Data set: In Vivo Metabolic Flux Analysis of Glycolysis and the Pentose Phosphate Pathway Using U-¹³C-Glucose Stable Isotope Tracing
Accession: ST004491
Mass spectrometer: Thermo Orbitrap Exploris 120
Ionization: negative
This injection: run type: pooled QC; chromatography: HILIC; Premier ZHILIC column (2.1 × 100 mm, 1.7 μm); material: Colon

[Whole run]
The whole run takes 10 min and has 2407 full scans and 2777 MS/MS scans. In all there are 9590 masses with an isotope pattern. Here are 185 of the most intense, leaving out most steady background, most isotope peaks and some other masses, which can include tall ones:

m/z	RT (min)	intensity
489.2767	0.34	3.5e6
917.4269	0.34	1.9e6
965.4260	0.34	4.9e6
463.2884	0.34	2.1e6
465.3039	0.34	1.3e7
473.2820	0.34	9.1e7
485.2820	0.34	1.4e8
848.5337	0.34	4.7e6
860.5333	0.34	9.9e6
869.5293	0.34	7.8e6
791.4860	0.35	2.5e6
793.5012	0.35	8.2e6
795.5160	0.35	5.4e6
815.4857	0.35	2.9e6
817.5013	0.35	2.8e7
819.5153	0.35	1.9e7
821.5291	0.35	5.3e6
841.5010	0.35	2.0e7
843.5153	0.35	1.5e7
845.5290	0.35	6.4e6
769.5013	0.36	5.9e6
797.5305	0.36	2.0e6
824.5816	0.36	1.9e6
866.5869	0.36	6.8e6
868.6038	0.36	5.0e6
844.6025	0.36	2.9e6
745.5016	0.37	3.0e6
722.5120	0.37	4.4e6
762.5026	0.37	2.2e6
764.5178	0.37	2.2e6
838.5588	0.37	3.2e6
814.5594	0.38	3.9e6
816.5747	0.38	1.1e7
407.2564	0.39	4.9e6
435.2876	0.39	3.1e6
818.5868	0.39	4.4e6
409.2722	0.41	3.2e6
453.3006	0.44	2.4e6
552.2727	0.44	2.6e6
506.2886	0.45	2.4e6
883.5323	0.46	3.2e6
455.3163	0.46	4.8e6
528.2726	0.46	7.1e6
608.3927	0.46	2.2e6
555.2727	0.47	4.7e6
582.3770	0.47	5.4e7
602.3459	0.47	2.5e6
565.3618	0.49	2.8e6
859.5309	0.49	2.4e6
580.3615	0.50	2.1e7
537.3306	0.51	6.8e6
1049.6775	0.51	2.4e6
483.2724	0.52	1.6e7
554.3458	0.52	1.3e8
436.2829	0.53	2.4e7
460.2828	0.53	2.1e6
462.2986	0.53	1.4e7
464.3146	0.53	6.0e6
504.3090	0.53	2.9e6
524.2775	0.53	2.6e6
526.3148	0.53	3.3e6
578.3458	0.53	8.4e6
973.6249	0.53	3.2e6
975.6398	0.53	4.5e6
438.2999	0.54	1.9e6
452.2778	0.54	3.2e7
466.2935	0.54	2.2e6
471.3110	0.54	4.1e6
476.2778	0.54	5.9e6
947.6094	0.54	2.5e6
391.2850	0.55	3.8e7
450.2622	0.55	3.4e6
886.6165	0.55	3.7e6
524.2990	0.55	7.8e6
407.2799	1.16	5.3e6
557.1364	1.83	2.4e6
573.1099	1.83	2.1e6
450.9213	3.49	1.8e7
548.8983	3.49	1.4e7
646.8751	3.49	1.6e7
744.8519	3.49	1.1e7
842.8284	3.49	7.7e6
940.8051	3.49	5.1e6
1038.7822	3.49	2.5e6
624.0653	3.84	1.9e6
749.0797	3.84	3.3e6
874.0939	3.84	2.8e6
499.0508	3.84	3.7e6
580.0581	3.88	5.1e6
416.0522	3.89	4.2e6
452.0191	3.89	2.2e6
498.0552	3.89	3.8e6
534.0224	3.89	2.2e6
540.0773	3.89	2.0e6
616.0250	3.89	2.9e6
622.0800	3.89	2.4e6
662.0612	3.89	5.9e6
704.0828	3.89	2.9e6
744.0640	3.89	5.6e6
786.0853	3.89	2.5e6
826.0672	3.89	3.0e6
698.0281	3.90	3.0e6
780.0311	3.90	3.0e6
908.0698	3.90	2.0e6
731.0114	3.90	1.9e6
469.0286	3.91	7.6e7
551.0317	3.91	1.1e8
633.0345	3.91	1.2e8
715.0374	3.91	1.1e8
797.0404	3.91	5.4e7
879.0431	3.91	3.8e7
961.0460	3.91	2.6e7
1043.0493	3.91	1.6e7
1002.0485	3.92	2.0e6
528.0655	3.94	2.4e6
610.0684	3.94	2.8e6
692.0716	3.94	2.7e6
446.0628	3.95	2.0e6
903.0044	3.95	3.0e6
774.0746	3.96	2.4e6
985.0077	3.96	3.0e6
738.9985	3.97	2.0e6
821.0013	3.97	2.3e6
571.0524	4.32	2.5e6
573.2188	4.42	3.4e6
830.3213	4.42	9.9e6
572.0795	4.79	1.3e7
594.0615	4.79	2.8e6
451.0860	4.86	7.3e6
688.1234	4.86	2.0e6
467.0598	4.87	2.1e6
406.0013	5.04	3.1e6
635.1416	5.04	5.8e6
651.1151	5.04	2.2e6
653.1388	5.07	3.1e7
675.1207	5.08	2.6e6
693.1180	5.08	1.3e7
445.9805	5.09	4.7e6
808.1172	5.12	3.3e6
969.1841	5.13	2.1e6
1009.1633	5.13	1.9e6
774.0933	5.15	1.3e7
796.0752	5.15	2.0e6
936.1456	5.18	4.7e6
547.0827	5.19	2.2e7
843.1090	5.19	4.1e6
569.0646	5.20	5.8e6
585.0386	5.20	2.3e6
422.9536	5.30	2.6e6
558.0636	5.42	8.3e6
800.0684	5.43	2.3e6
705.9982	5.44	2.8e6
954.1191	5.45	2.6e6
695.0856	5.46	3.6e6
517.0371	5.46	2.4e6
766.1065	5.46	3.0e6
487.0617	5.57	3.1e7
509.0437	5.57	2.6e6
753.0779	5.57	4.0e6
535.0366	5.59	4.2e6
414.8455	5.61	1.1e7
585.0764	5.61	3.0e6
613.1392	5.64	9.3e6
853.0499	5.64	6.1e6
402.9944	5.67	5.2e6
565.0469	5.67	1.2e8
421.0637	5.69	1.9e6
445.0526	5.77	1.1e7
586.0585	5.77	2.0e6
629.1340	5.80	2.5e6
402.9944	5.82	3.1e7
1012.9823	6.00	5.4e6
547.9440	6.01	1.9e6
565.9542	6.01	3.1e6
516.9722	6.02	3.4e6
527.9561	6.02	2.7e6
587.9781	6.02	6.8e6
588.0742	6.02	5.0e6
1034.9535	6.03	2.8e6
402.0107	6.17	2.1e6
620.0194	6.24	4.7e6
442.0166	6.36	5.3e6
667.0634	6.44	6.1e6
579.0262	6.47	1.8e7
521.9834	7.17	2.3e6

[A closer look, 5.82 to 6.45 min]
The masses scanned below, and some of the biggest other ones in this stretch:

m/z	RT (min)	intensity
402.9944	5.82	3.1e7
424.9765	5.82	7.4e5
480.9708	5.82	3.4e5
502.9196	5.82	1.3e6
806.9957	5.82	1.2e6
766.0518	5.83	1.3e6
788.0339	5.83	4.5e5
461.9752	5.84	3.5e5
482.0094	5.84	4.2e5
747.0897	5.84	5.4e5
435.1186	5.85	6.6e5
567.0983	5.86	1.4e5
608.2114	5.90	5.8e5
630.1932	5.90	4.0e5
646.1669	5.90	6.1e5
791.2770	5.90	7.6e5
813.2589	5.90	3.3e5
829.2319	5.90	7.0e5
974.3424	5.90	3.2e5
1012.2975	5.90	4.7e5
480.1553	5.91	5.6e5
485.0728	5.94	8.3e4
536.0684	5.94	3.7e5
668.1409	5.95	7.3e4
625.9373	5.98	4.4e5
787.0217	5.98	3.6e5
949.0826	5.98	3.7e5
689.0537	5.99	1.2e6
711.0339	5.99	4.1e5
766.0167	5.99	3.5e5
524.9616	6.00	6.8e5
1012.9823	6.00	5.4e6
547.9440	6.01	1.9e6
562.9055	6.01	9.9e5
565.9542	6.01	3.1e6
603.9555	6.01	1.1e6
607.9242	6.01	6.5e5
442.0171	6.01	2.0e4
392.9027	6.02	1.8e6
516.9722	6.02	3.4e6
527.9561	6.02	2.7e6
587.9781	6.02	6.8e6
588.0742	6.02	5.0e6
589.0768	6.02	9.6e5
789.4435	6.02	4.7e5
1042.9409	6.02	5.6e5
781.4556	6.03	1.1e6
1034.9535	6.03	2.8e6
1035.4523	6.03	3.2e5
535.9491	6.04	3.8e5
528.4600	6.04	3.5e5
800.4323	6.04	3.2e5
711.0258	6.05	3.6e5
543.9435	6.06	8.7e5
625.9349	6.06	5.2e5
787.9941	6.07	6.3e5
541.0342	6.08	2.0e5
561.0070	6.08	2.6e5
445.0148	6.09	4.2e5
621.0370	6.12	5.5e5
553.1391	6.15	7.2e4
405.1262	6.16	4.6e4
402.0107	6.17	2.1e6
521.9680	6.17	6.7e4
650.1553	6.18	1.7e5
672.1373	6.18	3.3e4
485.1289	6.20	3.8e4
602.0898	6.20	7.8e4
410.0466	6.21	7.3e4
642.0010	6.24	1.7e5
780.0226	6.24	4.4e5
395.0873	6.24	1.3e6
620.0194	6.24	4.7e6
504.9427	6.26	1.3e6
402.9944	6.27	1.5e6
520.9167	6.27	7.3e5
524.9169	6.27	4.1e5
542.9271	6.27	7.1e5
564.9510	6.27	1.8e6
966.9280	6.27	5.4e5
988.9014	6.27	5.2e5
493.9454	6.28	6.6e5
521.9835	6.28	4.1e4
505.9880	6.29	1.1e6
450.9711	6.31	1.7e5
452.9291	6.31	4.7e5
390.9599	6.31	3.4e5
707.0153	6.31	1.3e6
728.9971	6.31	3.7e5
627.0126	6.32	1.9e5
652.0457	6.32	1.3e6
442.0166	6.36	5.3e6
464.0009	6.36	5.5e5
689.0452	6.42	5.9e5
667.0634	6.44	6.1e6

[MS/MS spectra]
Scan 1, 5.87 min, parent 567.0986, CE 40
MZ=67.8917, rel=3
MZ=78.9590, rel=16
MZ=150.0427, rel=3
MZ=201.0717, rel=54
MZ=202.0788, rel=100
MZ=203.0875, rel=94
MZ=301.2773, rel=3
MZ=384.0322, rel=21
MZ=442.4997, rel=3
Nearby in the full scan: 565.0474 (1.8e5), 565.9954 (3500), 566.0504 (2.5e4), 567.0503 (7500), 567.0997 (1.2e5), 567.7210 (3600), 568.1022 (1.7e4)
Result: Formula candidates: C16H29N2O16P2-, score 0.82. The first would be C16H30N2O16P2 as [M-H]-. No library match.

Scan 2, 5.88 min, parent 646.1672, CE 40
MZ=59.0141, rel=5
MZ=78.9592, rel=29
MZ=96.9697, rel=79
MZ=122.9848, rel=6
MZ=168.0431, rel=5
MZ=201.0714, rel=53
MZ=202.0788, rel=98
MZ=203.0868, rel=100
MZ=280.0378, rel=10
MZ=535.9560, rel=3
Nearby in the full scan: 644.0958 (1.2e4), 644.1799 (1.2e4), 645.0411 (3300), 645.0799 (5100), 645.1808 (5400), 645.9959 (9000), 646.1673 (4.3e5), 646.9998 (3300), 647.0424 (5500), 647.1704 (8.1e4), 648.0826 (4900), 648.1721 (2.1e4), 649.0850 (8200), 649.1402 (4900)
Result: Formula candidates: C30H33NO13P-, score 0.32. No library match.

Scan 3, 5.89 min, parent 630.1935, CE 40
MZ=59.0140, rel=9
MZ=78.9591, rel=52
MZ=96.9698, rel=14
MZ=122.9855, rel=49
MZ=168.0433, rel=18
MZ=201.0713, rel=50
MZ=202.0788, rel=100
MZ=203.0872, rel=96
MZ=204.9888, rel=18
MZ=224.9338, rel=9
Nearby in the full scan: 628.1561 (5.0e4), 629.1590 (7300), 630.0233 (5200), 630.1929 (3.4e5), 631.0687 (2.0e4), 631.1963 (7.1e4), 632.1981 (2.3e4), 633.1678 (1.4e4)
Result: No formula scored well. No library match.

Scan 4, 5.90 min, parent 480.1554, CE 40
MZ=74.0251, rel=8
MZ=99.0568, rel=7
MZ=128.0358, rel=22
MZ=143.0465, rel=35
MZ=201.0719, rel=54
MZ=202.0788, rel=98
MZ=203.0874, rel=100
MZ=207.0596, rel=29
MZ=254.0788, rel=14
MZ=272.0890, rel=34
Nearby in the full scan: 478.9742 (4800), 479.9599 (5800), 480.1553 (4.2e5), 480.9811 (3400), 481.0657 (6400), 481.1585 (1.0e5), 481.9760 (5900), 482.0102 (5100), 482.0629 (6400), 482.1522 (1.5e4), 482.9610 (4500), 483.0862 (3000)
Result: No formula scored well. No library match.

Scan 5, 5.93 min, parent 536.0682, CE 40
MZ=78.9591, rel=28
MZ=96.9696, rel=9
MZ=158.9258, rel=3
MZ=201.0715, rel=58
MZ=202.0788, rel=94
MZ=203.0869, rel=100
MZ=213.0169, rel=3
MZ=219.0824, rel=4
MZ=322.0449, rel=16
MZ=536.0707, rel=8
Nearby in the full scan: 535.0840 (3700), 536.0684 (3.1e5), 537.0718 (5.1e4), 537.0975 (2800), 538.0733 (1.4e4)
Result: Best formula C14H25N3O15P2 as [M-H]-; not identified further.
Peak formulas, by exact mass:
  78.9591 O3P-
  96.9696 H2O4P-
  322.0449 C9H13N3O8P-
  536.0707 precursor

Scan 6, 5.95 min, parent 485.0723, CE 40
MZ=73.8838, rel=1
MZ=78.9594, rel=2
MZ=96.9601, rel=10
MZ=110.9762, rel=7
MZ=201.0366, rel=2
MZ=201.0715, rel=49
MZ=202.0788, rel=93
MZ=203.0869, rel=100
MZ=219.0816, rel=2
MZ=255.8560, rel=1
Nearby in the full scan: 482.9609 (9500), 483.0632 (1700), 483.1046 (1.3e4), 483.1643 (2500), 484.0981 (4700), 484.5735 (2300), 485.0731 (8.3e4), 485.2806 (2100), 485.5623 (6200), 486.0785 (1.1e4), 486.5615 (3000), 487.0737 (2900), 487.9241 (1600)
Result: Formula candidates: C26H18N2O4PS-, score 0.08. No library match.

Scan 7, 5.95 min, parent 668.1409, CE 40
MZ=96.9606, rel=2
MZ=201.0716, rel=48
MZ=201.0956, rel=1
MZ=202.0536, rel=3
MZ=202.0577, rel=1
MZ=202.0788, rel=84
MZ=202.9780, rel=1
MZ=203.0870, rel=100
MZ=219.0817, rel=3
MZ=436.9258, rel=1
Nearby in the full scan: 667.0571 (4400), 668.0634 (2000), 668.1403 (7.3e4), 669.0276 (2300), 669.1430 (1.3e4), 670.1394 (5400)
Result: Formula candidates: C17H39N3O18PS2-, score 0.39. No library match.

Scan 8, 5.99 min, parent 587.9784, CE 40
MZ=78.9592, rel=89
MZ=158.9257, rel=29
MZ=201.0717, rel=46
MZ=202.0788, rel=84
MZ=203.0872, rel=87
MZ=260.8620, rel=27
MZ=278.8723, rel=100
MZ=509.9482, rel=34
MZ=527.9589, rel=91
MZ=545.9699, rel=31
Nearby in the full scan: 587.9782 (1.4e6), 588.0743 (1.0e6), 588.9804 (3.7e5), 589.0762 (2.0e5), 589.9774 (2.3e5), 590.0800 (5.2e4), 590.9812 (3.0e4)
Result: Reads as inorganic or metal-containing ion.

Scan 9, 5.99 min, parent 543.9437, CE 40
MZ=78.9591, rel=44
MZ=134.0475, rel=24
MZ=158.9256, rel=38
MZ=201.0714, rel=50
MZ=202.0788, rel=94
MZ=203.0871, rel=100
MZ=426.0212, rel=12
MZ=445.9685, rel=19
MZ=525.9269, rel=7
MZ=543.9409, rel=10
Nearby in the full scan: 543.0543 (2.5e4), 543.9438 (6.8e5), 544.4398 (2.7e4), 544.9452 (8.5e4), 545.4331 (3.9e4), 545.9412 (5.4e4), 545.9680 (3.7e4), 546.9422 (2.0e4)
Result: Precursor loses H3PO4 to 445.9685. No formula scored well. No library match.

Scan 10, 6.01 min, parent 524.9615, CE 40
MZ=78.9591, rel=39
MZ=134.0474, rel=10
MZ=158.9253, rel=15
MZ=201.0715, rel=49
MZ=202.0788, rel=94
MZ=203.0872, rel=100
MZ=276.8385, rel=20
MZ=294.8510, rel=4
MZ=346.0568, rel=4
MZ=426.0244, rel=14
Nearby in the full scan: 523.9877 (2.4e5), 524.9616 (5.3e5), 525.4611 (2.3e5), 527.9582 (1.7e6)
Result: Reads as multiply charged ion. Another ion of the same compound would help confirm this.

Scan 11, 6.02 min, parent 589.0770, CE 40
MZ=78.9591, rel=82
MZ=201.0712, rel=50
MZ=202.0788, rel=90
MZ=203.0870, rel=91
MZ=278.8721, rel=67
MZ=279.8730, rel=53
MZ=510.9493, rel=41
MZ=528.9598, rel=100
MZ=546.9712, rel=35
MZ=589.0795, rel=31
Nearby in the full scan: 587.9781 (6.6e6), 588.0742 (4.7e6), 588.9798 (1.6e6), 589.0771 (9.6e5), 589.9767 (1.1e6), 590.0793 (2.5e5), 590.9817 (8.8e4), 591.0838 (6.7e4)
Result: Ion formula C16H24N5O15P2-; adduct and structure open. The selected precursor is its M+1 isotope peak. The spectrum may be mixed.

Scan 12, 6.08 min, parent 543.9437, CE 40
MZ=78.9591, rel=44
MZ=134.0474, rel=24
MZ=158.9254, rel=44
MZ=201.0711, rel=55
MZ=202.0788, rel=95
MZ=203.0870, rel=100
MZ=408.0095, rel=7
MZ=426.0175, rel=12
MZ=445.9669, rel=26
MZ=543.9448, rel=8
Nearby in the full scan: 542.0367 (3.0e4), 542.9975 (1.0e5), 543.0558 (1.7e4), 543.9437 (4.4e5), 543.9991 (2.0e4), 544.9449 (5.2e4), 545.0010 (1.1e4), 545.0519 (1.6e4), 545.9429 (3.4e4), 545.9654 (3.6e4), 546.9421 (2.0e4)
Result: Precursor loses H3PO4 to 445.9669. No formula scored well. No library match.

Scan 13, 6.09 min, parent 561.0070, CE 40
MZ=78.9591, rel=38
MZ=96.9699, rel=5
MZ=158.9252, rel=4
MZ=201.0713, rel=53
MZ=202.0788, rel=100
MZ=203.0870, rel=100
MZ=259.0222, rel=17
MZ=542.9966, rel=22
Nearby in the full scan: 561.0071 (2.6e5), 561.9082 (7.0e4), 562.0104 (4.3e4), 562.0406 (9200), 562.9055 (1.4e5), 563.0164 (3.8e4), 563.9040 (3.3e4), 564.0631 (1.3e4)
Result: Precursor loses H2O to 542.9966. Formula candidates: C23H14O15P-, score 0.86. The first would be C23H15O15P as [M-H]-. Under C23H14O15P-: fragment formulas: 542.9966 C23H12O14P-, 96.9699 H2O4P-, 78.9591 O3P-. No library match.

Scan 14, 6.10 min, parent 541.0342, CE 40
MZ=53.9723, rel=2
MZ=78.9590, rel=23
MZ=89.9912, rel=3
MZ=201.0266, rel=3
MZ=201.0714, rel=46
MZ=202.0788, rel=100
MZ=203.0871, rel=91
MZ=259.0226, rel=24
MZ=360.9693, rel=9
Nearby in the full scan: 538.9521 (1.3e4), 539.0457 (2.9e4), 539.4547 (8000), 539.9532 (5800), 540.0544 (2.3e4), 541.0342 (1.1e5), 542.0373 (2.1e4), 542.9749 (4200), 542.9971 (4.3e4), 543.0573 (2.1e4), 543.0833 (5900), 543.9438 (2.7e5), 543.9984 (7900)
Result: Formula candidates: C16H18N2O17P-, score 0.52. The first would be C16H19N2O17P as [M-H]-. Under C16H18N2O17P-: fragment formulas: 259.0226 C6H12O9P-, 78.9590 O3P-. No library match.

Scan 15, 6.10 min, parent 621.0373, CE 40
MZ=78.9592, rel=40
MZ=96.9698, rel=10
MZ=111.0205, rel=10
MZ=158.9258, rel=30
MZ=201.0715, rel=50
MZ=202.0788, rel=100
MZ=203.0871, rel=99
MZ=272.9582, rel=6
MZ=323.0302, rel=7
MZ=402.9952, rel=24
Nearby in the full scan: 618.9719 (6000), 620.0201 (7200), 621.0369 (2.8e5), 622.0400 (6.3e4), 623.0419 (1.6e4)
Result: Likely formula C17H24N2O19P2 ([M-H]-, ion C17H23N2O19P2-). Class: Pyrimidine nucleotides.
Possible structures for C17H24N2O19P2 [M-H]- (probability):
  CC(=O)OC1C(C(=O)O)OC(OP(=O)(O)OP(=O)(O)OCC2OC(n3ccc(=O)[nH]c3=O)C(O)C2O)C(O)C1O (in silico) (0.07)
  CC(=O)OC1C(OP(=O)(O)OP(=O)(O)OCC2OC(n3ccc(=O)[nH]c3=O)C(O)C2O)OC(C(=O)O)C(O)C1O (in silico) (0.06)
  none of these (0.87)
Peak formulas, by exact mass:
  78.9592 O3P-
  96.9698 H2O4P-
  111.0205 C4H3N2O2-

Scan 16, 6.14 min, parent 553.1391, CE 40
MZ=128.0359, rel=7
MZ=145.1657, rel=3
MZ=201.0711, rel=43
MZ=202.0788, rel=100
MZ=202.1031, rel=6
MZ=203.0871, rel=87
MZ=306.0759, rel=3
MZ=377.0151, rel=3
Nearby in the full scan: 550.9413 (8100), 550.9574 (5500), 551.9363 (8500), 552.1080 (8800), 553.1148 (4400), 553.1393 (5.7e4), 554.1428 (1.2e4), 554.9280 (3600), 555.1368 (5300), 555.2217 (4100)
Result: Formula candidates: C26H25N4O8S-, score 0.20. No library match.

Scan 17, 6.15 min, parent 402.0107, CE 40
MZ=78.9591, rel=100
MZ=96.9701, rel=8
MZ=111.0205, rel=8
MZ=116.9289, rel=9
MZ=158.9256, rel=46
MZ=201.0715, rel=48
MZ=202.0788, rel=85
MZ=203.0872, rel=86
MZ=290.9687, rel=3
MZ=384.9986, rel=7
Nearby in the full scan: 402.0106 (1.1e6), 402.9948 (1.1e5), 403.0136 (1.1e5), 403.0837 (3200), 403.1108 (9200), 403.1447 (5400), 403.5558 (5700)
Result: [M-H]- of C9H15N3O11P2, probably Cytidine 5'-diphosphate, N=c1ccn(C2OC(COP(=O)(O)OP(=O)(O)O)C(O)C2O)c(O)n1. Much of the strong signal is not assigned to this ion.

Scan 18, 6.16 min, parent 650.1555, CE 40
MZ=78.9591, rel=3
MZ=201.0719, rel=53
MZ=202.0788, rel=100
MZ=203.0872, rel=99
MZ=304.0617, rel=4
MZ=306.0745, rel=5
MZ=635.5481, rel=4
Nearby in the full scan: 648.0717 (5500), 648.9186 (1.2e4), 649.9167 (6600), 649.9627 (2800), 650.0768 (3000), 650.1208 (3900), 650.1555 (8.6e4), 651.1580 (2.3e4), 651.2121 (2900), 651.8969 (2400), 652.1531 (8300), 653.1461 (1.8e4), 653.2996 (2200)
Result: Formula candidates: C29H34NO12P2-, score 0.64. The first would be C29H35NO12P2 as [M-H]-. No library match.

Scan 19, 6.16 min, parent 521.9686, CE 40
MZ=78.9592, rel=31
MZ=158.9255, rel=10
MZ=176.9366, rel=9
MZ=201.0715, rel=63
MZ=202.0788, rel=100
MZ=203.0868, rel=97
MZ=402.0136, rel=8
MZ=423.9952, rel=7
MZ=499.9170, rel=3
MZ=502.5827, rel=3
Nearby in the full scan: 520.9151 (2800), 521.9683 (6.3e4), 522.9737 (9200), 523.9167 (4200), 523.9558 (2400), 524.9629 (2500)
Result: Formula candidates: C12H14NO18P2-, score 0.87. The first would be C12H15NO18P2 as [M-H]-. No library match.

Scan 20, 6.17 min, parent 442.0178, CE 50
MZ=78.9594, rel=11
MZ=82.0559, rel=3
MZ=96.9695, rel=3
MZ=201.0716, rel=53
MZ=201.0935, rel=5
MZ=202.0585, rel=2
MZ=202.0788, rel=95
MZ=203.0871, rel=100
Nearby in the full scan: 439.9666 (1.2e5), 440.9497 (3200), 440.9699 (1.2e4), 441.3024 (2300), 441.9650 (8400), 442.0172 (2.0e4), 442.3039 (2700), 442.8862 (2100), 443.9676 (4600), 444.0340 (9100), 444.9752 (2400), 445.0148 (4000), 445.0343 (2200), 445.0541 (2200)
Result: Reads as copper adduct ion (CuC14H19O12-).

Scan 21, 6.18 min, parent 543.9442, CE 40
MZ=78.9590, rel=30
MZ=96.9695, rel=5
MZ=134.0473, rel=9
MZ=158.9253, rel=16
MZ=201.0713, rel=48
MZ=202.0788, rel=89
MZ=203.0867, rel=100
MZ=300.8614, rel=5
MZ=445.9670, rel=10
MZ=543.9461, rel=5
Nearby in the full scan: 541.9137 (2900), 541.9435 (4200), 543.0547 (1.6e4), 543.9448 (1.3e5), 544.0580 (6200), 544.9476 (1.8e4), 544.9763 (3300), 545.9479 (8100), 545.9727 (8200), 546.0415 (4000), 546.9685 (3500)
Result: Precursor loses H3PO4 to 445.9670. No formula scored well. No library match.

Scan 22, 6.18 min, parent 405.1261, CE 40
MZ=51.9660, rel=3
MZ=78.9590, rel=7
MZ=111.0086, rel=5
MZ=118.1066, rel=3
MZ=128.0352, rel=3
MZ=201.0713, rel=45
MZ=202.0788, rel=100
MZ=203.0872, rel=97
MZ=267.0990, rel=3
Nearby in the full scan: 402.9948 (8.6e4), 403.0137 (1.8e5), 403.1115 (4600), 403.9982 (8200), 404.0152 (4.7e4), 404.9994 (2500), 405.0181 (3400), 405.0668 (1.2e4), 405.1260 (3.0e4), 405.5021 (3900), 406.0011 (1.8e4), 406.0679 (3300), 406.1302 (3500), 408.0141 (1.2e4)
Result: Formula candidates: C20H19F2N2O5-, score 0.08. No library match.

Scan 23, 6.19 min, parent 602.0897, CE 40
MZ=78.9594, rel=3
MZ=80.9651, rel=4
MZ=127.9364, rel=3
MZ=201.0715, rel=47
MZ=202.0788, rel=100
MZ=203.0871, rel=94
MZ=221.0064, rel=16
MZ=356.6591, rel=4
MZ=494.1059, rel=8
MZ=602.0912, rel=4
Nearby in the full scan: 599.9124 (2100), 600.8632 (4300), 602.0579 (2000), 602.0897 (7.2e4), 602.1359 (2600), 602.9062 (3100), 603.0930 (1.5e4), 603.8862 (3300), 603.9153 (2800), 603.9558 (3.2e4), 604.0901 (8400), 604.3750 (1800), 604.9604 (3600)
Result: C17H26N5O15P2- fits the precursor's mass; [M-H]- of C17H27N5O15P2. Structure not assigned.
Peak formulas, by exact mass:
  221.0064 C3H10O9P-
  602.0912 precursor

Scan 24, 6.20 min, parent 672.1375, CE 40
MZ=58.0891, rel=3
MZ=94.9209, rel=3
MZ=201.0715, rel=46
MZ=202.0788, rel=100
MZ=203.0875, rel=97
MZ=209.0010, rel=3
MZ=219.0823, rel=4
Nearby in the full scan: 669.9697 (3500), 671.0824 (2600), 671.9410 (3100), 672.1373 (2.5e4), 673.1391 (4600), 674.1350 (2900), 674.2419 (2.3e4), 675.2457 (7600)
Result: Formula candidates: C20H35NO22P-, score 0.31. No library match.

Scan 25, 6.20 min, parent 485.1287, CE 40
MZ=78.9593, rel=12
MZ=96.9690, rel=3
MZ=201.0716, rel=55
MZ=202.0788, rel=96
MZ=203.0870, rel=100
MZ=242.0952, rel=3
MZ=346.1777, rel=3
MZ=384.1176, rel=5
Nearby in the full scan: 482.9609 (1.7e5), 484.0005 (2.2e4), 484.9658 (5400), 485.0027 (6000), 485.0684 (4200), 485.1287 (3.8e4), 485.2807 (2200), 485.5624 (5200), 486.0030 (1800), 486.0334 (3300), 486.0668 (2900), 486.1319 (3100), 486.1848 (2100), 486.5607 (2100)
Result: Formula candidates: C15H26N4O12P-, score 0.23. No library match.

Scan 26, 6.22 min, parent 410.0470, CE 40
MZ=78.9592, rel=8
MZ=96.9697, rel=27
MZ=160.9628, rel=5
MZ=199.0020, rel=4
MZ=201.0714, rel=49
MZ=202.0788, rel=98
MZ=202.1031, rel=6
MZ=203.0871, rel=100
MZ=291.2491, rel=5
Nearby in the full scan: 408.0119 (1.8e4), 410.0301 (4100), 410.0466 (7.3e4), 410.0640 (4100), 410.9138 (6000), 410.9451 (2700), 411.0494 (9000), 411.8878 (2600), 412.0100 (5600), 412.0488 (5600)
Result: Reads as copper adduct ion (CuC11H23O12-).

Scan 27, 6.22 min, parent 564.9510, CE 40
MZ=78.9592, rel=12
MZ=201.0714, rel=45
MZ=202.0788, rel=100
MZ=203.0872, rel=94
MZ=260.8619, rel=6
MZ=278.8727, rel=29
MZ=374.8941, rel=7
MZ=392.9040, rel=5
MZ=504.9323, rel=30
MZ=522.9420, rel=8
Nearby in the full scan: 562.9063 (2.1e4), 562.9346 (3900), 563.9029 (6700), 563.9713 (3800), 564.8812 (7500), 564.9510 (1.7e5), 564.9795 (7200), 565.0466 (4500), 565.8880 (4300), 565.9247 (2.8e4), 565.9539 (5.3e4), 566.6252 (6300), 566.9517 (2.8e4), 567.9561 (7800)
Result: Reads as inorganic or metal-containing ion.

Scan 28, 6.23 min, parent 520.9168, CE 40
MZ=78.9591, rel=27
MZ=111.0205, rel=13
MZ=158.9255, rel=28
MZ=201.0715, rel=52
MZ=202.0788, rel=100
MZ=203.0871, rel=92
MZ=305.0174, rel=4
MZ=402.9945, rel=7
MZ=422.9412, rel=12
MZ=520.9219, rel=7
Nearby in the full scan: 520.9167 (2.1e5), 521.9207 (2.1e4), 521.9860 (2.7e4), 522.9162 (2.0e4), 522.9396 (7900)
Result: Precursor loses H3PO4 to 422.9412. No formula scored well. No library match.

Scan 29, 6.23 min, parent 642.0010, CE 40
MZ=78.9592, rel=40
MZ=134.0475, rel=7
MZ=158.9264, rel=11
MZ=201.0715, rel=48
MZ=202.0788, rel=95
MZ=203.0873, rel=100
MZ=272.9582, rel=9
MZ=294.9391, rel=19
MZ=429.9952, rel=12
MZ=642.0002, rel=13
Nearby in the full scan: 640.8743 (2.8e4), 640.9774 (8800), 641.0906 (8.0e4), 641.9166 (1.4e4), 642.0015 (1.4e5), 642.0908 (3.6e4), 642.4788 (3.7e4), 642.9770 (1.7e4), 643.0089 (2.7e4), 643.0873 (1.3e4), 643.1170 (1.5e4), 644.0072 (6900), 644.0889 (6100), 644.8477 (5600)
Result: Likely formula C15H22N5O16P3 ([M+Na-2H]-, ion C15H20N5NaO16P3-). Class: Purine nucleotides. Another ion of the same compound would help confirm this.
Peak formulas, by exact mass:
  78.9592 O3P-
  134.0475 C5H4N5-
  294.9391 C5H6NaO9P2-
  642.0002 precursor

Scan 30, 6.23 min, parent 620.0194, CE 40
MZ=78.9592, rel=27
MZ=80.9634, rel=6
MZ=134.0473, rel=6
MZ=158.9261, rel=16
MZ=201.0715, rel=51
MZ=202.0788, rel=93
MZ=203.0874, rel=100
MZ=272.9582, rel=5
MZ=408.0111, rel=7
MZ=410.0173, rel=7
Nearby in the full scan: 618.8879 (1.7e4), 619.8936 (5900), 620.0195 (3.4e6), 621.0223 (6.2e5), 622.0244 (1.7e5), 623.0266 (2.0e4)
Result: Comes out with scan 29, and together they fit one molecule, C15H22N5O16P3, as [M+Na-2H]- there and [M-H]- here. So this ion is probably C15H21N5O16P3-.
Peak formulas, by exact mass:
  78.9592 O3P-
  134.0473 C5H4N5-

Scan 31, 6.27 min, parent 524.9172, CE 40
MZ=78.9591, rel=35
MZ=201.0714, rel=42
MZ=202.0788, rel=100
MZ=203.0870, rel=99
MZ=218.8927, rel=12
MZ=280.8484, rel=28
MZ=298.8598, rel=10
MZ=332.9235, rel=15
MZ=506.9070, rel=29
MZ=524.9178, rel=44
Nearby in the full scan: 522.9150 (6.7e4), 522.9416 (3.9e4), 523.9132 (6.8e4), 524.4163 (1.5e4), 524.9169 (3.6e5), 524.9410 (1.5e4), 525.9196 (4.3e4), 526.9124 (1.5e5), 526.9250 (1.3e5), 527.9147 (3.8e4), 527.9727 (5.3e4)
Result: Reads as inorganic or metal-containing ion.

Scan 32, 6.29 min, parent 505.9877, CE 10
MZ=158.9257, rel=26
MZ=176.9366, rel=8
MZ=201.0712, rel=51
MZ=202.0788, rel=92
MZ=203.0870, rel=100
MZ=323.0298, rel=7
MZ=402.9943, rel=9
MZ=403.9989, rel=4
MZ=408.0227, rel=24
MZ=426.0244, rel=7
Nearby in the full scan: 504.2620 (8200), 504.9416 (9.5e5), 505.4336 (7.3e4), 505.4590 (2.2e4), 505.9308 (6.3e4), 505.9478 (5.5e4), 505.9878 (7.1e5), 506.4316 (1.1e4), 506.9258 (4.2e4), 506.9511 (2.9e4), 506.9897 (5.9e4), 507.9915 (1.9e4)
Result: Reads as copper adduct ion (CuC13H18N3O12Cl-).

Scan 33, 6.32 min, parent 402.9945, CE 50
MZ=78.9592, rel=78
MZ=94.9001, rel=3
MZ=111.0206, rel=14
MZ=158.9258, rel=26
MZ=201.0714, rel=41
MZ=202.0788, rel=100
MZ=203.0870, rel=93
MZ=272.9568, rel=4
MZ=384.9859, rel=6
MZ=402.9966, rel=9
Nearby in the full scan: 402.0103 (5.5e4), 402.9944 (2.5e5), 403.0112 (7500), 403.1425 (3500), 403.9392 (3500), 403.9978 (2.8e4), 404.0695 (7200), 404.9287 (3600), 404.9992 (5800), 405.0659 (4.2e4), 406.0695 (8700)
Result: Ion formula C9H13N2O12P2-; adduct and structure open. Much of the strong signal is not assigned to this ion.

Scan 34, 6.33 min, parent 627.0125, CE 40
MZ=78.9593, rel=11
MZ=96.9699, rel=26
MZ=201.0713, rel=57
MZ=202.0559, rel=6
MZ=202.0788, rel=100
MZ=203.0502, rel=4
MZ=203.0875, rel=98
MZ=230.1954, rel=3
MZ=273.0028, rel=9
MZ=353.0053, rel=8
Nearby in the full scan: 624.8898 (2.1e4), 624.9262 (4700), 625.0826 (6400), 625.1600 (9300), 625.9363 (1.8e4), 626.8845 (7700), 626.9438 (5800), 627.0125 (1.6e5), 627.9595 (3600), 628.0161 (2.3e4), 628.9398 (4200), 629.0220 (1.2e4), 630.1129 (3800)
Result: No formula scored well. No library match.

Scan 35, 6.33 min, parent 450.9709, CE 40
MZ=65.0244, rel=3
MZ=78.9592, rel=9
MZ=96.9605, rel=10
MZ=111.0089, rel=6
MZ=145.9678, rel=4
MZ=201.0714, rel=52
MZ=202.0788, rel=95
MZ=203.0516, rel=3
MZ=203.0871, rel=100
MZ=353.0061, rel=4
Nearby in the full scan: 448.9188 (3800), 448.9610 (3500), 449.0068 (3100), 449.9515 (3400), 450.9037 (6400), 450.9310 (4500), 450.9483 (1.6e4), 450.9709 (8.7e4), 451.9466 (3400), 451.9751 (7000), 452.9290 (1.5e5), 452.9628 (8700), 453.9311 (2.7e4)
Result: Formula candidates: C16H12BrN4O5S-, score 0.13. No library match.

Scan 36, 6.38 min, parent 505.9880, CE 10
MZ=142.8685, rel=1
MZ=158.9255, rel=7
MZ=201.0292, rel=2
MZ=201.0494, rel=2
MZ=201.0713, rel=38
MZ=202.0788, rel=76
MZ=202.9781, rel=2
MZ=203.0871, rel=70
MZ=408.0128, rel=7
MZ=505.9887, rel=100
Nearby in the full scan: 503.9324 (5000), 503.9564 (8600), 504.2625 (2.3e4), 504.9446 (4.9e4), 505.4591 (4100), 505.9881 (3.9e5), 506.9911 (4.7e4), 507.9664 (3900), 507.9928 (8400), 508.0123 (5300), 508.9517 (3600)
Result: Reads as copper adduct ion (CuC13H18N3O12Cl-).

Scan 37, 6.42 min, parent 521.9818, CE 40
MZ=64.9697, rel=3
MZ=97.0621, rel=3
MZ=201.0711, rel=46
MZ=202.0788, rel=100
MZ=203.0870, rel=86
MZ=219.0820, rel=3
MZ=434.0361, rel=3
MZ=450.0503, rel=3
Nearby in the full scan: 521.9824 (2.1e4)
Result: Ion formula C10H15N5O14P3-; adduct and structure open.

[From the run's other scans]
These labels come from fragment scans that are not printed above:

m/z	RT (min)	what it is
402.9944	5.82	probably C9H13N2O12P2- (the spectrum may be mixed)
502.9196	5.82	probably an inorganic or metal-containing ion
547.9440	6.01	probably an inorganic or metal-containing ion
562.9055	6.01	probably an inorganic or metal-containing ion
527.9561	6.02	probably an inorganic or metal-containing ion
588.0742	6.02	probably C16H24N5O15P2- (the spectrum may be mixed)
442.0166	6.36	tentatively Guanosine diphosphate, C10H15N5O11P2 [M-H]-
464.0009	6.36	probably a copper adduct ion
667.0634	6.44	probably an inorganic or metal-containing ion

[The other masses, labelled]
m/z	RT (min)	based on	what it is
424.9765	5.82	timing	probably [M+Na-2H]- of the molecule that gives 402.9944 (C9H14N2O12P2)
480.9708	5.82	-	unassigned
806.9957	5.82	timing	probably [2M-H]- of the molecule that gives 402.9944 (C9H14N2O12P2)
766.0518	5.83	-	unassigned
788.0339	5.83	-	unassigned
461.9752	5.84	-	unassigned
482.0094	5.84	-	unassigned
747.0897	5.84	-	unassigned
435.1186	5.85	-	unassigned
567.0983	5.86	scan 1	unassigned
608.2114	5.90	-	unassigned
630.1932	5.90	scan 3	unassigned
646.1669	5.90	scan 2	unassigned
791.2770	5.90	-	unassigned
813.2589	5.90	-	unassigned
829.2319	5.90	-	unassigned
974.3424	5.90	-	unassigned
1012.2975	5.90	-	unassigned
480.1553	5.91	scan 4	unassigned
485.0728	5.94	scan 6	unassigned
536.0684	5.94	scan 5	probably C14H25N3O15P2 [M-H]-
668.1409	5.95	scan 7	unassigned
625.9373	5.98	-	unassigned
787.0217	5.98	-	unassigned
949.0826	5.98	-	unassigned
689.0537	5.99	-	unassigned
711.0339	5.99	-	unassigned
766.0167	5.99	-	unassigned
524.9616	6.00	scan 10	probably a multiply charged ion
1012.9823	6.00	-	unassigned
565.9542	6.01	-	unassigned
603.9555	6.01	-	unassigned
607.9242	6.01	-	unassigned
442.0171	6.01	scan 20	probably a copper adduct ion
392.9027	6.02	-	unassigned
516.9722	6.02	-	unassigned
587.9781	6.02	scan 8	probably an inorganic or metal-containing ion
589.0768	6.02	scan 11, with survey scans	probably an isotope peak of 588.0742
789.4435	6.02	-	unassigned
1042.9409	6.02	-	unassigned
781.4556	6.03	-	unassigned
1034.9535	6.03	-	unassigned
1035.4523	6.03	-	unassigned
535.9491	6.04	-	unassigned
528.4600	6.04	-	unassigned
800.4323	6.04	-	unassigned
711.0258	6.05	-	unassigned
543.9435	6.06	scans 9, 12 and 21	unassigned
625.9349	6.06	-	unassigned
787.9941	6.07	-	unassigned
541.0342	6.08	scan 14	unassigned
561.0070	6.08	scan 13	unassigned
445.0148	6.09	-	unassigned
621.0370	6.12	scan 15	probably C17H24N2O19P2 [M-H]-
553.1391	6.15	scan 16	unassigned
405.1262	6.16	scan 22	unassigned
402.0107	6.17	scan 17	likely Cytidine 5'-diphosphate, C9H15N3O11P2 [M-H]- (the spectrum may be mixed)
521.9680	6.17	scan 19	unassigned
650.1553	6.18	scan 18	unassigned
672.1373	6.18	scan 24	unassigned
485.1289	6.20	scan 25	unassigned
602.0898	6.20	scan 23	probably C17H27N5O15P2 [M-H]-
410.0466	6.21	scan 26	probably a copper adduct ion
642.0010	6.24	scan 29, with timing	probably [M+Na-2H]- of the molecule that gives 620.0194 (C15H22N5O16P3)
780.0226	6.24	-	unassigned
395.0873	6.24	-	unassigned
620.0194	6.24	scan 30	probably C15H22N5O16P3 [M-H]-
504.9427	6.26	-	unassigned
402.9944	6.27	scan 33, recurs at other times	probably C9H13N2O12P2- (the spectrum may be mixed) (perhaps background, or a peak's tail)
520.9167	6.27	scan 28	unassigned
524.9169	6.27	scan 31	probably an inorganic or metal-containing ion
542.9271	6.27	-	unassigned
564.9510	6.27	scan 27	probably an inorganic or metal-containing ion
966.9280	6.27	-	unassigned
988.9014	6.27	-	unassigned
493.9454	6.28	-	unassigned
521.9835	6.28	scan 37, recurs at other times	probably C10H15N5O14P3- (perhaps background, or a peak's tail)
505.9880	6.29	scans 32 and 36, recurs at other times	probably a copper adduct ion (perhaps background, or a peak's tail)
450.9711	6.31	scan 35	unassigned
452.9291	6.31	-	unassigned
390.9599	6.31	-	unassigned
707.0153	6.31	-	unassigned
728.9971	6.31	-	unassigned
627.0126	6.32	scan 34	unassigned
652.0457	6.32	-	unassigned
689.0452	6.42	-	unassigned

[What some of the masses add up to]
- At 5.82 min, 3 masses probably come from one molecule, C9H14N2O12P2: 402.9944 [M-H]-, 424.9765 [M+Na-2H]- and 806.9957 [2M-H]-.
- At 6.24 min, 2 masses probably come from one molecule, C15H22N5O16P3: 620.0194 [M-H]- and 642.0010 [M+Na-2H]-.